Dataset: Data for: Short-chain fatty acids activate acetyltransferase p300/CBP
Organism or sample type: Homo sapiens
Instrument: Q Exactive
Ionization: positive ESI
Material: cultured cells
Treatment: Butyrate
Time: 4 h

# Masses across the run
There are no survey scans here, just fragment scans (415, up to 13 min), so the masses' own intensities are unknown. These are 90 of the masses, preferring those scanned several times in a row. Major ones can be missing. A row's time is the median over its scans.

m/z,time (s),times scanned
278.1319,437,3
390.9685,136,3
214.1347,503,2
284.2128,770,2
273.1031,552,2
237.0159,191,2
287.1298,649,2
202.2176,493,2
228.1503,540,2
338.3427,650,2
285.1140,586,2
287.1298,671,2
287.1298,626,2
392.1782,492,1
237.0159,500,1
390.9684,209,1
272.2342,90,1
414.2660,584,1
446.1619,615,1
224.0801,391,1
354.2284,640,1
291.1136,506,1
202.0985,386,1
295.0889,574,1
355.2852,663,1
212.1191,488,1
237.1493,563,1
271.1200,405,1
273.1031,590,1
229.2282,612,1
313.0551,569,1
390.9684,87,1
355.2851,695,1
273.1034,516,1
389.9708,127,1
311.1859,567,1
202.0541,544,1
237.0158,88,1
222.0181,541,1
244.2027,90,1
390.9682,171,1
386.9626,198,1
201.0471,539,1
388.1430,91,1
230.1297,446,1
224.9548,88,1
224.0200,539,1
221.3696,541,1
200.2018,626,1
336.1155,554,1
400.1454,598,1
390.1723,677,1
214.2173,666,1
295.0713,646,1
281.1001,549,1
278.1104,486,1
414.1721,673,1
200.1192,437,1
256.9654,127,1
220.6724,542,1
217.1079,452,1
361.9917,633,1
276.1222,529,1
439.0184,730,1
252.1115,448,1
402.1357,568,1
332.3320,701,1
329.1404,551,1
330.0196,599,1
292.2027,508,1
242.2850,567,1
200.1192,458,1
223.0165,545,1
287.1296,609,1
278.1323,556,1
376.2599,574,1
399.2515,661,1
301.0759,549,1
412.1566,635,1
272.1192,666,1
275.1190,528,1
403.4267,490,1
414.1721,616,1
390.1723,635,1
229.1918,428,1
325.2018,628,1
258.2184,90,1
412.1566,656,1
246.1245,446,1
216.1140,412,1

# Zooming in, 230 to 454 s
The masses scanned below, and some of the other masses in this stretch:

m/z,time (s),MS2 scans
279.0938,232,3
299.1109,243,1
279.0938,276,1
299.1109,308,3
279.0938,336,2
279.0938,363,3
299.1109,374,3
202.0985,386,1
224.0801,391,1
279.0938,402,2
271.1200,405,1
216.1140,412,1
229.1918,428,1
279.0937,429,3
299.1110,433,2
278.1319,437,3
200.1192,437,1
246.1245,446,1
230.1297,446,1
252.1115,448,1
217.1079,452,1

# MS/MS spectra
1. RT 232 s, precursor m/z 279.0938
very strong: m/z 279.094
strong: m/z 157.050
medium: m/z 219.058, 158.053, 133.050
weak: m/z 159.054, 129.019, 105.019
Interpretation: Best ion formula, uncertain: C18H16OP+.

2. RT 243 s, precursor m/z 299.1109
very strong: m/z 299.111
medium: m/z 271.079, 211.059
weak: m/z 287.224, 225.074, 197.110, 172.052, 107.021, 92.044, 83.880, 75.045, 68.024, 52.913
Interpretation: Likely Triethyl citrate, CCOC(=O)CC(O)(CC(=O)OCC)C(=O)OCC (C12H20O7, [M+Na]+).

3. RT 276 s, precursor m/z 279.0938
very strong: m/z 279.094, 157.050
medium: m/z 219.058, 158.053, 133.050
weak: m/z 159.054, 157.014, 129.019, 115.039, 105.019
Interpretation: Best ion formula, uncertain: C18H16OP+.

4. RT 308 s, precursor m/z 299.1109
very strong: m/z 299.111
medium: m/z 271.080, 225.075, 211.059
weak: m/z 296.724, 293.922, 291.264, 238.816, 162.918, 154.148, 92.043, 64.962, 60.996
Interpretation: [M+Na]+ of C12H20O7; a weak lead is Triethyl citrate, CCOC(=O)CC(O)(CC(=O)OCC)C(=O)OCC or something close to it. This scan alone may not settle the call.
Structure candidates for C12H20O7 [M+Na]+, most likely first:
- 38% Triethyl citrate, CCOC(=O)CC(O)(CC(=O)OCC)C(=O)OCC
- 62% something else
Annotated peaks:
- 299.111: C12H20NaO7+ precursor
- 271.080: C10H16NaO7+ (C2H4 lost)
- 225.075: C9H14NaO5+ (C3H6O2 lost)
- 211.059: C8H12NaO5+ (C4H8O2 lost)

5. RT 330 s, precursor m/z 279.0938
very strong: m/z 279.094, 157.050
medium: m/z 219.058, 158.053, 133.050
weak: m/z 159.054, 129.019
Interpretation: Best ion formula, uncertain: C18H16OP+.

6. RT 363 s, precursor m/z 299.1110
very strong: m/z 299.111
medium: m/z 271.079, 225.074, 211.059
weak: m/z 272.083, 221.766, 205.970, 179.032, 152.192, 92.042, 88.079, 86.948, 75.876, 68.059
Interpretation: [M+Na]+ of C12H20O7; best candidate, uncertain: Triethyl citrate, CCOC(=O)CC(O)(CC(=O)OCC)C(=O)OCC. This scan alone may not settle the call.
Structure candidates for C12H20O7 [M+Na]+, most likely first:
- 52% Triethyl citrate, CCOC(=O)CC(O)(CC(=O)OCC)C(=O)OCC
- 48% something else
Annotated peaks:
- 299.111: C12H20NaO7+ precursor
- 271.079: C10H16NaO7+ (C2H4 lost)
- 225.074: C9H14NaO5+ (C3H6O2 lost)
- 211.059: C8H12NaO5+ (C4H8O2 lost)
- 179.032: C7H8NaO4+

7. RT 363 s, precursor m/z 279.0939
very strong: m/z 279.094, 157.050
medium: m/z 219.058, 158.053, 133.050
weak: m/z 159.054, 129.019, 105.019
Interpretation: Best ion formula, uncertain: C18H16OP+.

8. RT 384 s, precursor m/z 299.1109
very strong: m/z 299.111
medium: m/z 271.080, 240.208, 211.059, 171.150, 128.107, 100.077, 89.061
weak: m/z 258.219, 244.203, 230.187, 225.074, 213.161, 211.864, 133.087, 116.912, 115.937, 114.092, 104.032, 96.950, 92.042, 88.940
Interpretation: [M+Na]+ of C12H20O7; a weak lead is Triethyl citrate, CCOC(=O)CC(O)(CC(=O)OCC)C(=O)OCC or something close to it.

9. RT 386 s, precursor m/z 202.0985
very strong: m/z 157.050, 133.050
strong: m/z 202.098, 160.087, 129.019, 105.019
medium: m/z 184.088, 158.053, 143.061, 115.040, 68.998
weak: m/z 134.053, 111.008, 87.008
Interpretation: Neutral losses: H2O to 184.088, C2H2O to 160.087. By mass alone: 160.087 C9H10N3+, 143.061 C9H7N2+. Formula: undetermined. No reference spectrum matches.

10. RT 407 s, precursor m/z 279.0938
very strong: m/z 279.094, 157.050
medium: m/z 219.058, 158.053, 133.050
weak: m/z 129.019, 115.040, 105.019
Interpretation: Best ion formula, uncertain: C18H16OP+.

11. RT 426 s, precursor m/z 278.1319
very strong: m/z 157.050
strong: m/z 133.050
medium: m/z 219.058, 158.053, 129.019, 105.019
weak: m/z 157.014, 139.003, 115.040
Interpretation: [M+H]+ of C12H20O7; best candidate, uncertain: Triethyl citrate, CCOC(=O)CC(O)(CC(=O)OCC)C(=O)OCC. What was isolated is the M+1 isotope of that ion.

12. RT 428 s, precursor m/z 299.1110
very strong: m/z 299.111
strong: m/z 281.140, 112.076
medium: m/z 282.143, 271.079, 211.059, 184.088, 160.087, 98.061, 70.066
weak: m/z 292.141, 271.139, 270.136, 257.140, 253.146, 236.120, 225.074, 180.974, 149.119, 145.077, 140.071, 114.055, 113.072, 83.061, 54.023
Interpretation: Neutral losses: C2H4 to 271.079. By mass alone: 160.087 C9H10N3+, 145.077 C9H9N2+, 114.055 C5H8NO2+, 113.072 C5H9N2O+, 112.076 C6H10NO+, 98.061 C5H8NO+. Formula: undetermined. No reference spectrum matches.

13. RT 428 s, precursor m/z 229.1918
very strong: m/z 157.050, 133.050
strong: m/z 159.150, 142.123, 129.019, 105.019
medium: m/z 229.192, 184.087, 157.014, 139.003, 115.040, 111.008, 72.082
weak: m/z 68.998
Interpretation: Ion C12H25N2O2+, likely [M+H]+ of C12H24N2O2; structure open. Much of the strong signal is not assigned to this ion.

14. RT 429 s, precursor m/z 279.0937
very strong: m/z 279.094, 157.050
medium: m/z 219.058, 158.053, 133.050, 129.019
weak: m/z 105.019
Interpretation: Best ion formula, uncertain: C18H16OP+.

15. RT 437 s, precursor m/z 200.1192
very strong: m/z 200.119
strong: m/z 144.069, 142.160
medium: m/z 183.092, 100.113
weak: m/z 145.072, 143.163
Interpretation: [M+H]+ of C12H13N3; best candidate, uncertain: N-(propan-2-ylideneamino)quinolin-2-amine, CC(C)=NNc1ccc2ccccc2n1. Likely class: Quinolines and derivatives.
Structure candidates for C12H13N3 [M+H]+, most likely first:
- 55% N-(propan-2-ylideneamino)quinolin-2-amine, CC(C)=NNc1ccc2ccccc2n1
- 10% N-(propan-2-ylideneamino)quinolin-8-amine, CC(C)=NNc1cccc2cccnc12
- 3% N-(propan-2-ylideneamino)isoquinolin-1-amine, CC(C)=NNc1nccc2ccccc12
- 32% something else
Annotated peaks:
- 200.119: C12H14N3+ precursor
- 183.092: C12H11N2+ (NH3 lost)
- 144.069: C9H8N2+•

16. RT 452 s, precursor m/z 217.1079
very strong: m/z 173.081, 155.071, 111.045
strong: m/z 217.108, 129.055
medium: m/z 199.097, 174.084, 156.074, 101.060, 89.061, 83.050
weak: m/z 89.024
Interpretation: [M+H]+ of C10H16O5; best candidate, uncertain: Lactone G (AA-DEG), O=C1CCCCC(=O)OCCOCCO1.
Structure candidates for C10H16O5 [M+H]+, most likely first:
- 63% Lactone G (AA-DEG), O=C1CCCCC(=O)OCCOCCO1
- 37% something else
Annotated peaks:
- 217.108: C10H17O5+ precursor
- 199.097: C10H15O4+ (H2O lost)
- 173.081: C8H13O4+ (C2H4O lost)
- 155.071: C8H11O3+ (C2H6O2 lost)
- 129.055: C6H9O3+ (C4H8O2 lost)
- 111.045: C6H7O2+
- 101.060: C5H9O2+
- 89.061: C4H9O2+
- 83.050: C5H7O+

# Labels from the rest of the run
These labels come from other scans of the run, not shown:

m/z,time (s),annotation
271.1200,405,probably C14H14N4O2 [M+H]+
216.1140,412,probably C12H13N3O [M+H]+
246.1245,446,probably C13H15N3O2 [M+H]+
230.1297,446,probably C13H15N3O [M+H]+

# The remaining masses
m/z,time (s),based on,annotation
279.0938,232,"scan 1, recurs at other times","tentatively C18H16OP+ (perhaps background, or a peak's tail)"
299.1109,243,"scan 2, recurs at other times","likely Triethyl citrate, C12H20O7 [M+Na]+, usually a lab contaminant (perhaps background, or a peak's tail)"
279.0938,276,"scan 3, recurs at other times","tentatively C18H16OP+ (perhaps background, or a peak's tail)"
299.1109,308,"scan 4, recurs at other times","tentatively Triethyl citrate or an isomer, C12H20O7 [M+Na]+, usually a lab contaminant (perhaps background, or a peak's tail)"
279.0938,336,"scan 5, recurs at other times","tentatively C18H16OP+ (perhaps background, or a peak's tail)"
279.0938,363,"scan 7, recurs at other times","tentatively C18H16OP+ (perhaps background, or a peak's tail)"
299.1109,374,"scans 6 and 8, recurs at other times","tentatively Triethyl citrate, C12H20O7 [M+Na]+, usually a lab contaminant (perhaps background, or a peak's tail)"
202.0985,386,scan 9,unknown
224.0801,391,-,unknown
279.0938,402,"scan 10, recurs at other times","tentatively C18H16OP+ (perhaps background, or a peak's tail)"
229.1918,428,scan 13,probably C12H24N2O2 [M+H]+ (the spectrum may be mixed)
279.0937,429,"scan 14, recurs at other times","tentatively C18H16OP+ (perhaps background, or a peak's tail)"
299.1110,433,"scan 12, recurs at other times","unknown (perhaps background, or a peak's tail)"
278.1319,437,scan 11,perhaps an isotope peak of C12H21O7+
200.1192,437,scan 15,"tentatively N-(propan-2-ylideneamino)quinolin-2-amine, C12H13N3 [M+H]+"
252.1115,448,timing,probably [M+Na]+ of the molecule that gives 230.1297 (C13H15N3O)
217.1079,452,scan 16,"tentatively Lactone G (AA-DEG), C10H16O5 [M+H]+, usually a lab contaminant"

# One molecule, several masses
- At 446 s, 2 masses probably come from one molecule, C13H15N3O: 230.1297 [M+H]+ and 252.1115 [M+Na]+.